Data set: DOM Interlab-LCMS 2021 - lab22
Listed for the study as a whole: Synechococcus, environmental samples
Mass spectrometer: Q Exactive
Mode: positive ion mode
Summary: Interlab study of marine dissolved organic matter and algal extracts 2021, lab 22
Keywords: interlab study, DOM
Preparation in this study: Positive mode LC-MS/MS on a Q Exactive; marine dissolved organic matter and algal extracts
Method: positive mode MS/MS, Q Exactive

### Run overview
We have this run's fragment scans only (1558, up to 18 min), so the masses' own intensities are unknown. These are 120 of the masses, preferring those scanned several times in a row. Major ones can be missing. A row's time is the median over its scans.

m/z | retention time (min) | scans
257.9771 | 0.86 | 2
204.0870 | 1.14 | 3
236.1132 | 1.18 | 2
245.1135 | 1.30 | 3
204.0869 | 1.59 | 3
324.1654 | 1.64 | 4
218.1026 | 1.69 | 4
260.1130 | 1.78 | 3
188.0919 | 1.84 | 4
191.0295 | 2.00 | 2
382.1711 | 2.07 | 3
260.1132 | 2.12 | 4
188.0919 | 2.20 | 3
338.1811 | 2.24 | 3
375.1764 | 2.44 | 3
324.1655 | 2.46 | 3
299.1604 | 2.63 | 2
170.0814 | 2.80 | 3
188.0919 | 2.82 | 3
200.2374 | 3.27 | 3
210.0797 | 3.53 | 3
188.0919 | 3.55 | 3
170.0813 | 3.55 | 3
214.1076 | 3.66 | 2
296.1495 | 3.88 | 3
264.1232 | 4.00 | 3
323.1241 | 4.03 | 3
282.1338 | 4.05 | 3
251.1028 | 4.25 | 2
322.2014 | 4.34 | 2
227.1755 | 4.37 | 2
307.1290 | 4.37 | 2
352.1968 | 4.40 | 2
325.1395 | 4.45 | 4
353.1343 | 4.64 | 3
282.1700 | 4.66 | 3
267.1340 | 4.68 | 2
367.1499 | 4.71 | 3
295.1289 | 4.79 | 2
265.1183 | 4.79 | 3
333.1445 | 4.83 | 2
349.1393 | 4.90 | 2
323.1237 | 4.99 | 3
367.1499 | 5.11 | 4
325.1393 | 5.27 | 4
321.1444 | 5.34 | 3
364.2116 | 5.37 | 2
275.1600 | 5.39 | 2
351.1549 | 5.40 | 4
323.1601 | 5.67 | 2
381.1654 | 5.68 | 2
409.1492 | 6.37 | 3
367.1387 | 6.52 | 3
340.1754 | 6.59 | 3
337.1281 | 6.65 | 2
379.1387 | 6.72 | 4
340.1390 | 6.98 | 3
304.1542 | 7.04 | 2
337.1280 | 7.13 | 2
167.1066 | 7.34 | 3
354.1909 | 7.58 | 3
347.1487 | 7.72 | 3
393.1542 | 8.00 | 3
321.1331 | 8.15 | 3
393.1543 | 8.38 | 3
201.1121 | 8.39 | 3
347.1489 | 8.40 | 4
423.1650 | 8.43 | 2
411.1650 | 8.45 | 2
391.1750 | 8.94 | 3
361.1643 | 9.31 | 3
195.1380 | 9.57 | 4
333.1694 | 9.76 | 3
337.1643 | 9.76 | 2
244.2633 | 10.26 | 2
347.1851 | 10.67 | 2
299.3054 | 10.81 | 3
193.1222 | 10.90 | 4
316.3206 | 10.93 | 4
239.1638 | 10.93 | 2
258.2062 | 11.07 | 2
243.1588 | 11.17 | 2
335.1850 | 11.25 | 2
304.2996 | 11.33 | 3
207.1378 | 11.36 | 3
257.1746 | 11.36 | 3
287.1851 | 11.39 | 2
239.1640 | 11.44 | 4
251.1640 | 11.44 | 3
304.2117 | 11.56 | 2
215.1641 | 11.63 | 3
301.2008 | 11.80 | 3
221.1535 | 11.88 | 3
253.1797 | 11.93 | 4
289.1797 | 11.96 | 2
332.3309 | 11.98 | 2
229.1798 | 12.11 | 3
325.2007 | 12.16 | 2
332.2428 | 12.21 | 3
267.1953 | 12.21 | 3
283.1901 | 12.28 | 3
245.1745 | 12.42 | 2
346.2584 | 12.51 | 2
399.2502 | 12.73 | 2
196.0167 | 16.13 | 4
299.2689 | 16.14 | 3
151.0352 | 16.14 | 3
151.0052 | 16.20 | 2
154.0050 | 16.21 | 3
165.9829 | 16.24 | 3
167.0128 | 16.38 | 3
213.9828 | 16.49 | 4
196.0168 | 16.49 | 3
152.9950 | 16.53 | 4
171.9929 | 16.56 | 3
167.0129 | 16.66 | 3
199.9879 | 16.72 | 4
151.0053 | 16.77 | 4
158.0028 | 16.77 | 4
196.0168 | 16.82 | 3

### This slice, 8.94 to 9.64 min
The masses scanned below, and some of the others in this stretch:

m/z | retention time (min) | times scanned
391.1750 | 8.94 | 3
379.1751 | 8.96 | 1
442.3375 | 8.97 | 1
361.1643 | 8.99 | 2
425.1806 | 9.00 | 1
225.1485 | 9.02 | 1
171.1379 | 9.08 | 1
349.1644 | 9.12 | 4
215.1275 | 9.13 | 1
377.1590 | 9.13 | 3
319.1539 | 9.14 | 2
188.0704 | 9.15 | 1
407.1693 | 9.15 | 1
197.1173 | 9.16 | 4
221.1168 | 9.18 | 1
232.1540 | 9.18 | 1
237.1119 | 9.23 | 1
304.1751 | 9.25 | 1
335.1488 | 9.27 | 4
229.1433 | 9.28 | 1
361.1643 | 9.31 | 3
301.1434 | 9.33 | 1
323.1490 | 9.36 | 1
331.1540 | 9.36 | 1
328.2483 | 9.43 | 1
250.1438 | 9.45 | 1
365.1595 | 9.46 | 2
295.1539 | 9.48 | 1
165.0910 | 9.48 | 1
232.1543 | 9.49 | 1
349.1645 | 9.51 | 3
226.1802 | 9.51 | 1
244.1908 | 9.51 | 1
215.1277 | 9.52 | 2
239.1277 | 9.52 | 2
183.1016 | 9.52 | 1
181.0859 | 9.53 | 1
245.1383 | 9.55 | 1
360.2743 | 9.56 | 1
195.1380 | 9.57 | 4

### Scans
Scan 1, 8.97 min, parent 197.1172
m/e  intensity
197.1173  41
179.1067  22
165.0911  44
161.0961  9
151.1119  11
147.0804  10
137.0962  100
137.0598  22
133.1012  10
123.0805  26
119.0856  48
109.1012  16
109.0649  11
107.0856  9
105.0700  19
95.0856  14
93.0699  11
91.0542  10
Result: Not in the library, but it fragments like Methyl jasmonate (CCC=CCC1C(=O)CCC1CC(=O)OC) offset by -28.0313 = -C2H4. So [M+H]+ of C11H16O3. Treat the relationship as a lead only.
Annotated peaks: 197.1173 precursor; 179.1067 C11H15O2+; 165.0911 C10H13O2+; 161.0961 C11H13O+; 151.1119 C10H15O+; 147.0804 C10H11O+; 137.0962 C9H13O+; 137.0598 C8H9O2+; 133.1012 C10H13+; 123.0805 C8H11O+; 119.0856 C9H11+; 109.1012 C8H13+; 109.0649 C7H9O+; 107.0856 C8H11+; 105.0700 C8H9+; 95.0856 C7H11+; 93.0699 C7H9+; 91.0542 C7H7+

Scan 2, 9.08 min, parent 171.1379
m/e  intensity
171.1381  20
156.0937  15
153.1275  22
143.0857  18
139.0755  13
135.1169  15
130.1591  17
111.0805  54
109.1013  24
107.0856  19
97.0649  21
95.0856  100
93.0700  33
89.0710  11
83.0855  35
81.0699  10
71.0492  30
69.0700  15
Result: Ion formula C10H19O2+; adduct and structure open.
Annotated peaks: 171.1381 precursor; 153.1275 C10H17O+; 135.1169 C10H15+; 111.0805 C7H11O+; 109.1013 C8H13+; 107.0856 C8H11+; 97.0649 C6H9O+; 95.0856 C7H11+; 93.0700 C7H9+; 83.0855 C6H11+; 81.0699 C6H9+; 71.0492 C4H7O+; 69.0700 C5H9+

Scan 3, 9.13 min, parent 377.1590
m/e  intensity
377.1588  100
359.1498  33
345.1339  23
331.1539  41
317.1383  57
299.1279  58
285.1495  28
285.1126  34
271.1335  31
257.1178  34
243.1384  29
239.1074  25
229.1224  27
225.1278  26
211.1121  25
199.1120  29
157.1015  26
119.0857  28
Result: Ion formula C20H25O7+; adduct and structure open.
Annotated peaks: 377.1588 precursor; 359.1498 C20H23O6+; 345.1339 C19H21O6+; 331.1539 C19H23O5+; 317.1383 C18H21O5+; 299.1279 C18H19O4+; 285.1495 C18H21O3+; 285.1126 C17H17O4+; 271.1335 C17H19O3+; 257.1178 C16H17O3+; 243.1384 C16H19O2+; 239.1074 C16H15O2+; 229.1224 C15H17O2+; 225.1278 C16H17O+; 211.1121 C15H15O+; 199.1120 C14H15O+; 157.1015 C12H13+; 119.0857 C9H11+

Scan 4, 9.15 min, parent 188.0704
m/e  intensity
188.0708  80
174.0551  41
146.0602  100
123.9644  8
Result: Ion formula C11H10NO2+; adduct and structure open.
Annotated peaks: 188.0708 precursor; 174.0551 C10H8NO2+; 146.0602 C9H8NO+

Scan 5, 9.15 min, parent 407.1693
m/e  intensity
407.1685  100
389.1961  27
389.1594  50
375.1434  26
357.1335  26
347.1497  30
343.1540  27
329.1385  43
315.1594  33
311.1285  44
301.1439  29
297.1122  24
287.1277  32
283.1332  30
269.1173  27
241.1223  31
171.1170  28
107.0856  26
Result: C21H27O8+; most likely C21H26O8 as [M+H]+. No structure assigned.
Annotated peaks: 407.1685 precursor; 389.1594 C21H25O7+; 375.1434 C20H23O7+; 357.1335 C20H21O6+; 347.1497 C19H23O6+; 343.1540 C20H23O5+; 329.1385 C19H21O5+; 315.1594 C19H23O4+; 311.1285 C19H19O4+; 301.1439 C18H21O4+; 297.1122 C18H17O4+; 287.1277 C17H19O4+; 283.1332 C18H19O3+; 269.1173 C17H17O3+; 241.1223 C16H17O2+; 171.1170 C13H15+; 107.0856 C8H11+
Candidates for C21H26O8 [M+H]+, with the chance of each: Ailantinol A, COC(=O)C(C)C1CC(=O)OC2CC3C(C)=CC(=O)C(O)C3(C)C3C(=O)OCC213 (15%); something else (85%)

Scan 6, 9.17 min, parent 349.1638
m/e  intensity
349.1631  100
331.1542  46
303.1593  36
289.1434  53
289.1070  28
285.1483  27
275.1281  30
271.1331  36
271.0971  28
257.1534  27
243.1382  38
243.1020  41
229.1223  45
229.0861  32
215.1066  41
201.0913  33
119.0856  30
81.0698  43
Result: Ion formula C19H25O6+; adduct and structure open.
Annotated peaks: 349.1631 precursor; 331.1542 C19H23O5+; 303.1593 C18H23O4+; 289.1434 C17H21O4+; 289.1070 C16H17O5+; 285.1483 C18H21O3+; 275.1281 C16H19O4+; 271.1331 C17H19O3+; 271.0971 C16H15O4+; 257.1534 C17H21O2+; 243.1382 C16H19O2+; 243.1020 C15H15O3+; 229.1223 C15H17O2+; 229.0861 C14H13O3+; 215.1066 C14H15O2+; 201.0913 C13H13O2+; 119.0856 C9H11+; 81.0698 C6H9+

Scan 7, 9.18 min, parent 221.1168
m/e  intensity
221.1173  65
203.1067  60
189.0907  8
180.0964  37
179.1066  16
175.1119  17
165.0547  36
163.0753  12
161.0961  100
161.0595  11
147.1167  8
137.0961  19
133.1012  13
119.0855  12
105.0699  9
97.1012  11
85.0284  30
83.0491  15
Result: Ion formula C13H17O3+; adduct and structure open.
Annotated peaks: 221.1173 precursor; 203.1067 C13H15O2+; 189.0907 C12H13O2+; 179.1066 C11H15O2+; 175.1119 C12H15O+; 165.0547 C9H9O3+; 163.0753 C10H11O2+; 161.0961 C11H13O+; 161.0595 C10H9O2+; 147.1167 C11H15+; 137.0961 C9H13O+; 133.1012 C10H13+; 119.0855 C9H11+; 105.0699 C8H9+; 97.1012 C7H13+; 85.0284 C4H5O2+; 83.0491 C5H7O+
Candidates for C13H16O3 [M+H]+, with the chance of each: CC(=O)C=CC12OC1(C)C=CC(=O)C2(C)C (10%); something else (90%)

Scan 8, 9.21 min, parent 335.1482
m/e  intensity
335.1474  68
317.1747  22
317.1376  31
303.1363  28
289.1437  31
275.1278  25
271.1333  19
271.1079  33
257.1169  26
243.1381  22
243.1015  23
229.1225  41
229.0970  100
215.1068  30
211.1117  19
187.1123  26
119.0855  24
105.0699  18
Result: Best ion formula, uncertain: C18H23O6+.
Annotated peaks: 335.1474 precursor; 317.1376 C18H21O5+; 289.1437 C17H21O4+; 275.1278 C16H19O4+; 271.1333 C17H19O3+; 257.1169 C16H17O3+; 243.1381 C16H19O2+; 243.1015 C15H15O3+; 229.1225 C15H17O2+; 215.1068 C14H15O2+; 211.1117 C15H15O+; 187.1123 C13H15O+; 119.0855 C9H11+; 105.0699 C8H9+

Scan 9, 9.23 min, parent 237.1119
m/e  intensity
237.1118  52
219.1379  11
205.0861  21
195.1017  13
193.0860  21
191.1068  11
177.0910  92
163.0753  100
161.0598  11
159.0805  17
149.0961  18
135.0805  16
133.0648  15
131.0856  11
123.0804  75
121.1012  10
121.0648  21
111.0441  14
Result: Ion formula C13H17O4+; adduct and structure open.
Annotated peaks: 237.1118 precursor; 205.0861 C12H13O3+; 195.1017 C11H15O3+; 193.0860 C11H13O3+; 191.1068 C12H15O2+; 177.0910 C11H13O2+; 163.0753 C10H11O2+; 161.0598 C10H9O2+; 159.0805 C11H11O+; 149.0961 C10H13O+; 135.0805 C9H11O+; 133.0648 C9H9O+; 131.0856 C10H11+; 123.0804 C8H11O+; 121.1012 C9H13+; 121.0648 C8H9O+; 111.0441 C6H7O2+

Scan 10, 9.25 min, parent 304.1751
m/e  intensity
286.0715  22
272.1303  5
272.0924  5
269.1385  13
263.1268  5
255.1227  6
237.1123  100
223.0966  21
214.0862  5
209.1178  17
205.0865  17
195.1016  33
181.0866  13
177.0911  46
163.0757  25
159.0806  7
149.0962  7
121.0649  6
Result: C14H26NO6+; most likely C14H22O6 as [M+NH4]+. No structure assigned.
Annotated peaks: 269.1385 C14H21O5+; 255.1227 C13H19O5+; 237.1123 C13H17O4+; 223.0966 C12H15O4+; 209.1178 C12H17O3+; 205.0865 C12H13O3+; 195.1016 C11H15O3+; 177.0911 C11H13O2+; 163.0757 C10H11O2+; 159.0806 C11H11O+; 149.0962 C10H13O+; 121.0649 C8H9O+

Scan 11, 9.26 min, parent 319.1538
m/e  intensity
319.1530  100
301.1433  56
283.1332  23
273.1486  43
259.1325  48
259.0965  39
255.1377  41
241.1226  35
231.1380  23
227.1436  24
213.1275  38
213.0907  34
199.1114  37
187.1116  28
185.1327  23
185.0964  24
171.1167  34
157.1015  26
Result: C18H23O5+; most likely C18H22O5 as [M+H]+. No structure assigned.
Annotated peaks: 319.1530 precursor; 301.1433 C18H21O4+; 283.1332 C18H19O3+; 273.1486 C17H21O3+; 259.1325 C16H19O3+; 259.0965 C15H15O4+; 255.1377 C17H19O2+; 241.1226 C16H17O2+; 231.1380 C15H19O2+; 227.1436 C16H19O+; 213.1275 C15H17O+; 213.0907 C14H13O2+; 199.1114 C14H15O+; 187.1116 C13H15O+; 185.1327 C14H17+; 185.0964 C13H13O+; 171.1167 C13H15+; 157.1015 C12H13+

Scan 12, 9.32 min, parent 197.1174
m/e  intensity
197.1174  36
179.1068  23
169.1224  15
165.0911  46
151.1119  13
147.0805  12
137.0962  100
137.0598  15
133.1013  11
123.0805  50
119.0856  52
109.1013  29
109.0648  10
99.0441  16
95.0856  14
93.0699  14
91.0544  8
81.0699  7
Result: Ion formula C11H17O3+; adduct and structure open.
Annotated peaks: 197.1174 precursor; 179.1068 C11H15O2+; 169.1224 C10H17O2+; 165.0911 C10H13O2+; 151.1119 C10H15O+; 147.0805 C10H11O+; 137.0962 C9H13O+; 137.0598 C8H9O2+; 133.1013 C10H13+; 123.0805 C8H11O+; 119.0856 C9H11+; 109.1013 C8H13+; 109.0648 C7H9O+; 99.0441 C5H7O2+; 95.0856 C7H11+; 93.0699 C7H9+; 91.0544 C7H7+; 81.0699 C6H9+

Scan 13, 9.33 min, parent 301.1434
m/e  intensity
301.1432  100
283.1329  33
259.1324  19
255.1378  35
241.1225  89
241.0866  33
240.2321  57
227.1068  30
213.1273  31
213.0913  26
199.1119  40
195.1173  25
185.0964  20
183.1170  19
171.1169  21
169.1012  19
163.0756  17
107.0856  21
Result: Ion formula C18H21O4+; adduct and structure open.
Annotated peaks: 301.1432 precursor; 283.1329 C18H19O3+; 259.1324 C16H19O3+; 255.1378 C17H19O2+; 241.1225 C16H17O2+; 241.0866 C15H13O3+; 227.1068 C15H15O2+; 213.1273 C15H17O+; 213.0913 C14H13O2+; 199.1119 C14H15O+; 195.1173 C15H15+; 185.0964 C13H13O+; 183.1170 C14H15+; 171.1169 C13H15+; 169.1012 C13H13+; 163.0756 C10H11O2+; 107.0856 C8H11+

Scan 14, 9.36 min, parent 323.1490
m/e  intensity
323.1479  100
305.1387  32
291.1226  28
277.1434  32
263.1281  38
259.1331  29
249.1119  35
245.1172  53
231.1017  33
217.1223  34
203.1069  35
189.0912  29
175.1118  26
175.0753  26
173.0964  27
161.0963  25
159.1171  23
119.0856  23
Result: C17H23O6+; most likely C17H22O6 as [M+H]+. No structure assigned.
Annotated peaks: 323.1479 precursor; 305.1387 C17H21O5+; 291.1226 C16H19O5+; 277.1434 C16H21O4+; 263.1281 C15H19O4+; 259.1331 C16H19O3+; 249.1119 C14H17O4+; 245.1172 C15H17O3+; 231.1017 C14H15O3+; 217.1223 C14H17O2+; 203.1069 C13H15O2+; 189.0912 C12H13O2+; 175.1118 C12H15O+; 175.0753 C11H11O2+; 173.0964 C12H13O+; 161.0963 C11H13O+; 159.1171 C12H15+; 119.0856 C9H11+

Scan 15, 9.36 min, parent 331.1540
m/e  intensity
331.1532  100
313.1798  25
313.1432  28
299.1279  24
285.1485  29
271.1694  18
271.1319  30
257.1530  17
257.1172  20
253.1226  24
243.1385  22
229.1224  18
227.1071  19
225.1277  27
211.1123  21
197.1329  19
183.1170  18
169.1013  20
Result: Ion formula C19H23O5+; adduct and structure open.
Annotated peaks: 331.1532 precursor; 313.1432 C19H21O4+; 299.1279 C18H19O4+; 285.1485 C18H21O3+; 271.1319 C17H19O3+; 257.1530 C17H21O2+; 257.1172 C16H17O3+; 253.1226 C17H17O2+; 243.1385 C16H19O2+; 229.1224 C15H17O2+; 227.1071 C15H15O2+; 225.1277 C16H17O+; 211.1123 C15H15O+; 197.1329 C15H17+; 183.1170 C14H15+; 169.1013 C13H13+

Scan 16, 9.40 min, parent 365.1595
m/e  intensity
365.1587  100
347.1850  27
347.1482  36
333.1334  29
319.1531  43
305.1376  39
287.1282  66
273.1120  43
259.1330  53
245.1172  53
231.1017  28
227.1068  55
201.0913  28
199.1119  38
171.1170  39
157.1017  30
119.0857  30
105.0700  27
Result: C19H25O7+; most likely C19H24O7 as [M+H]+. No structure assigned.
Annotated peaks: 365.1587 precursor; 347.1482 C19H23O6+; 333.1334 C18H21O6+; 319.1531 C18H23O5+; 305.1376 C17H21O5+; 287.1282 C17H19O4+; 273.1120 C16H17O4+; 259.1330 C16H19O3+; 245.1172 C15H17O3+; 231.1017 C14H15O3+; 227.1068 C15H15O2+; 201.0913 C13H13O2+; 199.1119 C14H15O+; 171.1170 C13H15+; 157.1017 C12H13+; 119.0857 C9H11+; 105.0700 C8H9+

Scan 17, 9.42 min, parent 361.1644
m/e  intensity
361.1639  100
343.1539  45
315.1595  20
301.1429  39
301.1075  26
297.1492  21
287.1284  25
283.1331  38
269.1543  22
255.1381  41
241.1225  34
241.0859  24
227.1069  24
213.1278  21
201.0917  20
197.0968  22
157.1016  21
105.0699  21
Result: C20H25O6+; most likely C20H24O6 as [M+H]+. No structure assigned.
Annotated peaks: 361.1639 precursor; 343.1539 C20H23O5+; 315.1595 C19H23O4+; 301.1429 C18H21O4+; 301.1075 C17H17O5+; 297.1492 C19H21O3+; 287.1284 C17H19O4+; 283.1331 C18H19O3+; 269.1543 C18H21O2+; 255.1381 C17H19O2+; 241.1225 C16H17O2+; 241.0859 C15H13O3+; 227.1069 C15H15O2+; 213.1278 C15H17O+; 201.0917 C13H13O2+; 197.0968 C14H13O+; 157.1016 C12H13+; 105.0699 C8H9+

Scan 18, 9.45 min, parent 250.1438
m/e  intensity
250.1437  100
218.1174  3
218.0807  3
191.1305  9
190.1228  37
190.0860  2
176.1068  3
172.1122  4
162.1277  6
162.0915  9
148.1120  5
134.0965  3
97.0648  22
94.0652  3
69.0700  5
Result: Ion formula C14H20NO3+; adduct and structure open.
Annotated peaks: 250.1437 precursor; 218.1174 C13H16NO2+; 191.1305 C12H17NO+•; 190.1228 C12H16NO+; 190.0860 C11H12NO2+; 176.1068 C11H14NO+; 172.1122 C12H14N+; 162.1277 C11H16N+; 162.0915 C10H12NO+; 148.1120 C10H14N+; 134.0965 C9H12N+; 97.0648 C6H9O+; 94.0652 C6H8N+; 69.0700 C5H9+

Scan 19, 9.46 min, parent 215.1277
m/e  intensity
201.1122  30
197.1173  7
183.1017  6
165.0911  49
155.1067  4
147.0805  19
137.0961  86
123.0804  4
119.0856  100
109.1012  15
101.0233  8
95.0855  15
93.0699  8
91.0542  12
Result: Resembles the [M+H]+ spectrum of 10-Methoxy-10-oxodecanoic acid (COC(=O)CCCCCCCCC(=O)O, m/z 217.1434); the precursor differs by -H2. Ion C11H19O4+, neutral C11H18O4. The formula is firmer than the structure.
Annotated peaks: 201.1122 C10H17O4+; 183.1017 C10H15O3+; 165.0911 C10H13O2+; 147.0805 C10H11O+; 137.0961 C9H13O+; 119.0856 C9H11+; 109.1012 C8H13+; 95.0855 C7H11+; 93.0699 C7H9+; 91.0542 C7H7+

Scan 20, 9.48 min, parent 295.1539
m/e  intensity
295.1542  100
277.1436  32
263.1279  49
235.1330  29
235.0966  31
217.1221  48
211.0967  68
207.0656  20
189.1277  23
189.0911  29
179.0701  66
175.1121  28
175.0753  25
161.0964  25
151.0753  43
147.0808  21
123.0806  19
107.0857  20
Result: C16H23O5+; most likely C16H22O5 as [M+H]+. No structure assigned.
Annotated peaks: 295.1542 precursor; 277.1436 C16H21O4+; 263.1279 C15H19O4+; 235.1330 C14H19O3+; 235.0966 C13H15O4+; 217.1221 C14H17O2+; 211.0967 C11H15O4+; 207.0656 C11H11O4+; 189.1277 C13H17O+; 189.0911 C12H13O2+; 179.0701 C10H11O3+; 175.1121 C12H15O+; 175.0753 C11H11O2+; 161.0964 C11H13O+; 151.0753 C9H11O2+; 147.0808 C10H11O+; 123.0806 C8H11O+; 107.0857 C8H11+

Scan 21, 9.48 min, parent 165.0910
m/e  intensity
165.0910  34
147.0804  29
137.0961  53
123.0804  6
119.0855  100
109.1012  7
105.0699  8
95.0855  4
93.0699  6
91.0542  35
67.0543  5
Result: Ion formula C10H13O2+; adduct and structure open.
Annotated peaks: 165.0910 precursor; 147.0804 C10H11O+; 137.0961 C9H13O+; 123.0804 C8H11O+; 119.0855 C9H11+; 109.1012 C8H13+; 105.0699 C8H9+; 95.0855 C7H11+; 93.0699 C7H9+; 91.0542 C7H7+; 67.0543 C5H7+

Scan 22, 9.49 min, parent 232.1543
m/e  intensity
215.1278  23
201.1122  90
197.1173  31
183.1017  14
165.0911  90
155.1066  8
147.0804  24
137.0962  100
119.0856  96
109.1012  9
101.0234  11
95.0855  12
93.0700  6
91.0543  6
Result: Appears at about the same time as scan 19, and together they fit one molecule, C11H18O4, as [M+H]+ there and [M+NH4]+ here. That would make the ion C11H22NO4+.
Annotated peaks: 215.1278 C11H19O4+; 201.1122 C10H17O4+; 197.1173 C11H17O3+; 183.1017 C10H15O3+; 165.0911 C10H13O2+; 155.1066 C9H15O2+; 147.0804 C10H11O+; 137.0962 C9H13O+; 119.0856 C9H11+; 109.1012 C8H13+; 101.0234 C4H5O3+; 95.0855 C7H11+; 93.0700 C7H9+; 91.0543 C7H7+

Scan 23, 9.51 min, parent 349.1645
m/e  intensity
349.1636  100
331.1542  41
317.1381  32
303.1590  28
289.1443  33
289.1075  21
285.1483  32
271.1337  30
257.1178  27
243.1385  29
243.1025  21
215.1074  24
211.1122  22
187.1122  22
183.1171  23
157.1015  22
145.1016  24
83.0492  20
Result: Ion formula C19H25O6+; adduct and structure open.
Annotated peaks: 349.1636 precursor; 331.1542 C19H23O5+; 317.1381 C18H21O5+; 303.1590 C18H23O4+; 289.1443 C17H21O4+; 289.1075 C16H17O5+; 285.1483 C18H21O3+; 271.1337 C17H19O3+; 257.1178 C16H17O3+; 243.1385 C16H19O2+; 243.1025 C15H15O3+; 215.1074 C14H15O2+; 211.1122 C15H15O+; 187.1122 C13H15O+; 183.1171 C14H15+; 157.1015 C12H13+; 145.1016 C11H13+; 83.0492 C5H7O+

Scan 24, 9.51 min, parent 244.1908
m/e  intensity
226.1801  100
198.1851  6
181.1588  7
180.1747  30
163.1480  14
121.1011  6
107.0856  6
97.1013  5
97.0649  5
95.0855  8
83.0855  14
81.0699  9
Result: C13H26NO3+; most likely C13H25NO3 as [M+H]+. No structure assigned.
Annotated peaks: 226.1801 C13H24NO2+; 198.1851 C12H24NO+; 181.1588 C12H21O+; 180.1747 C12H22N+; 163.1480 C12H19+; 121.1011 C9H13+; 107.0856 C8H11+; 97.1013 C7H13+; 97.0649 C6H9O+; 95.0855 C7H11+; 83.0855 C6H11+; 81.0699 C6H9+
Candidates for C13H25NO3 [M+H]+, with the chance of each: 13-amino-13-oxotridecanoic acid, NC(=O)CCCCCCCCCCCC(=O)O (in silico) (21%); something else (79%)

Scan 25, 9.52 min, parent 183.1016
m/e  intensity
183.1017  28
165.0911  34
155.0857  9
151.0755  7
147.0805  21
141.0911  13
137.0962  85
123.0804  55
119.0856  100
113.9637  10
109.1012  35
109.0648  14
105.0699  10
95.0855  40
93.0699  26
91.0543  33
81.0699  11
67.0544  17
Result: Ion formula C10H15O3+; adduct and structure open.
Annotated peaks: 183.1017 precursor; 165.0911 C10H13O2+; 151.0755 C9H11O2+; 147.0805 C10H11O+; 141.0911 C8H13O2+; 137.0962 C9H13O+; 123.0804 C8H11O+; 119.0856 C9H11+; 109.1012 C8H13+; 109.0648 C7H9O+; 105.0699 C8H9+; 95.0855 C7H11+; 93.0699 C7H9+; 91.0543 C7H7+; 81.0699 C6H9+; 67.0544 C5H7+

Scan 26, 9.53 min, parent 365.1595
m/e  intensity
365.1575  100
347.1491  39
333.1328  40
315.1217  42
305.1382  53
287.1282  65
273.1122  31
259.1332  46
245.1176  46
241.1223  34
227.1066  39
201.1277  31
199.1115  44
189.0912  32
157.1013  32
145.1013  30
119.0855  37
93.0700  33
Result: C19H25O7+; most likely C19H24O7 as [M+H]+. No structure assigned.
Annotated peaks: 365.1575 precursor; 347.1491 C19H23O6+; 333.1328 C18H21O6+; 315.1217 C18H19O5+; 305.1382 C17H21O5+; 287.1282 C17H19O4+; 273.1122 C16H17O4+; 259.1332 C16H19O3+; 245.1176 C15H17O3+; 241.1223 C16H17O2+; 227.1066 C15H15O2+; 201.1277 C14H17O+; 199.1115 C14H15O+; 189.0912 C12H13O2+; 157.1013 C12H13+; 145.1013 C11H13+; 119.0855 C9H11+; 93.0700 C7H9+

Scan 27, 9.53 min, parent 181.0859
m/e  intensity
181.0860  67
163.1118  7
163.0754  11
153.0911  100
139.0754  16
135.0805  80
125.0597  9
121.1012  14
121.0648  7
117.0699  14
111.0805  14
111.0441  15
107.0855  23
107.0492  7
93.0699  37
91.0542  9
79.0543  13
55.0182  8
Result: Ion formula C10H13O3+; adduct and structure open.
Annotated peaks: 181.0860 precursor; 163.0754 C10H11O2+; 153.0911 C9H13O2+; 139.0754 C8H11O2+; 135.0805 C9H11O+; 125.0597 C7H9O2+; 121.0648 C8H9O+; 117.0699 C9H9+; 111.0805 C7H11O+; 111.0441 C6H7O2+; 107.0855 C8H11+; 107.0492 C7H7O+; 93.0699 C7H9+; 91.0542 C7H7+; 79.0543 C6H7+; 55.0182 C3H3O+

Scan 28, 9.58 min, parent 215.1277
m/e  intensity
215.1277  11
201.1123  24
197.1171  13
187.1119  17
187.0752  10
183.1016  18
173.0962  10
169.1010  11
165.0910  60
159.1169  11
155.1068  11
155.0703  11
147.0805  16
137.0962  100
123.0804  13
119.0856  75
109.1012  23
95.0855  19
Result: Ion formula C11H19O4+; adduct and structure open.
Annotated peaks: 215.1277 precursor; 201.1123 C10H17O4+; 197.1171 C11H17O3+; 183.1016 C10H15O3+; 165.0910 C10H13O2+; 155.1068 C9H15O2+; 155.0703 C8H11O3+; 147.0805 C10H11O+; 137.0962 C9H13O+; 123.0804 C8H11O+; 119.0856 C9H11+; 109.1012 C8H13+; 95.0855 C7H11+

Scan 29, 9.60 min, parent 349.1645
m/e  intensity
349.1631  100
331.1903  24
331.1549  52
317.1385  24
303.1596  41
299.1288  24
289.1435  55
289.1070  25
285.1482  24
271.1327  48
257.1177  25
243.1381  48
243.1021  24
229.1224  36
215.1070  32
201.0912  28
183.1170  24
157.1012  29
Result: C19H25O6+; most likely C19H24O6 as [M+H]+. No structure assigned.
Annotated peaks: 349.1631 precursor; 331.1549 C19H23O5+; 317.1385 C18H21O5+; 303.1596 C18H23O4+; 299.1288 C18H19O4+; 289.1435 C17H21O4+; 289.1070 C16H17O5+; 285.1482 C18H21O3+; 271.1327 C17H19O3+; 257.1177 C16H17O3+; 243.1381 C16H19O2+; 243.1021 C15H15O3+; 229.1224 C15H17O2+; 215.1070 C14H15O2+; 201.0912 C13H13O2+; 183.1170 C14H15+; 157.1012 C12H13+

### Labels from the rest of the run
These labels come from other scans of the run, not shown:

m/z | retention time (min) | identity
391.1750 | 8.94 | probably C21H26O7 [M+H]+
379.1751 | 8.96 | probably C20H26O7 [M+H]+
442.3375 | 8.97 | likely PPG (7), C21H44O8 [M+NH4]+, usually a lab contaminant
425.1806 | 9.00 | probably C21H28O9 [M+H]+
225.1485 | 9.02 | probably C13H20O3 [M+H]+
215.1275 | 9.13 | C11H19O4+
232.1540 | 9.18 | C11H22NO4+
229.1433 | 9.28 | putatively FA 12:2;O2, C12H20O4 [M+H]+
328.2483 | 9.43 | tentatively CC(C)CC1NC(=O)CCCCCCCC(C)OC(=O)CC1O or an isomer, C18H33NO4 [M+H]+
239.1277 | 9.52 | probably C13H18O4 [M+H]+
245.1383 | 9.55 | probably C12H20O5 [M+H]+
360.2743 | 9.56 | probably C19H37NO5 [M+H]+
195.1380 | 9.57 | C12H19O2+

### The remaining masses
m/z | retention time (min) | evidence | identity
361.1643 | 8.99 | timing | probably [M+H-H2O]+ of the molecule that gives 379.1751 (C20H26O7)
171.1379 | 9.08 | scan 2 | C10H19O2+
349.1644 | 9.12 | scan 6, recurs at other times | C19H25O6+ (perhaps background, or a peak's tail)
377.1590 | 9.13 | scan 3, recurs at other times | C20H25O7+ (perhaps background, or a peak's tail)
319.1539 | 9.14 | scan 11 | probably C18H22O5 [M+H]+
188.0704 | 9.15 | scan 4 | C11H10NO2+
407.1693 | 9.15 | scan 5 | probably C21H26O8 [M+H]+
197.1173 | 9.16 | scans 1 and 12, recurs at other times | probably C11H16O3 [M+H]+ (perhaps background, or a peak's tail)
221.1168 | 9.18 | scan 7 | C13H17O3+
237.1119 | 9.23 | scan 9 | C13H17O4+
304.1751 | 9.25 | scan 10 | probably C14H22O6 [M+NH4]+
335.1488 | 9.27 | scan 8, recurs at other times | tentatively C18H23O6+ (perhaps background, or a peak's tail)
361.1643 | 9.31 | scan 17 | probably C20H24O6 [M+H]+
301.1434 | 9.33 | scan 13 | C18H21O4+
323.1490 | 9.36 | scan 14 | probably C17H22O6 [M+H]+
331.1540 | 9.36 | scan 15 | C19H23O5+
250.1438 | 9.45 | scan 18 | C14H20NO3+
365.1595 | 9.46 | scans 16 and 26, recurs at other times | probably C19H24O7 [M+H]+ (perhaps background, or a peak's tail)
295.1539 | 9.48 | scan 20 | probably C16H22O5 [M+H]+
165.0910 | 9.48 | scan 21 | C10H13O2+
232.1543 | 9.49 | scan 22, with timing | probably [M+NH4]+ of the molecule that gives 215.1277 (C11H18O4)
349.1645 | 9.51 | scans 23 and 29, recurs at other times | probably C19H24O6 [M+H]+ (perhaps background, or a peak's tail)
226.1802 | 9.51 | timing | probably [M+H-H2O]+ of the molecule that gives 244.1908 (C13H25NO3)
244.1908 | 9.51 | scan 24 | probably C13H25NO3 [M+H]+
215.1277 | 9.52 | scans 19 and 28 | probably C11H18O4 [M+H]+
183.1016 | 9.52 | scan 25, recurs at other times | C10H15O3+ (perhaps background, or a peak's tail)
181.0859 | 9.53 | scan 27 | C10H13O3+

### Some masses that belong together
- At 8.96 min, 2 masses probably come from one molecule, C20H26O7: 379.1751 [M+H]+ and 361.1643 [M+H-H2O]+.
- At 9.51 min, 2 masses probably come from one molecule, C13H25NO3: 244.1908 [M+H]+ and 226.1802 [M+H-H2O]+.
- At 9.52 min, 2 masses probably come from one molecule, C11H18O4: 215.1277 [M+H]+ and 232.1543 [M+NH4]+.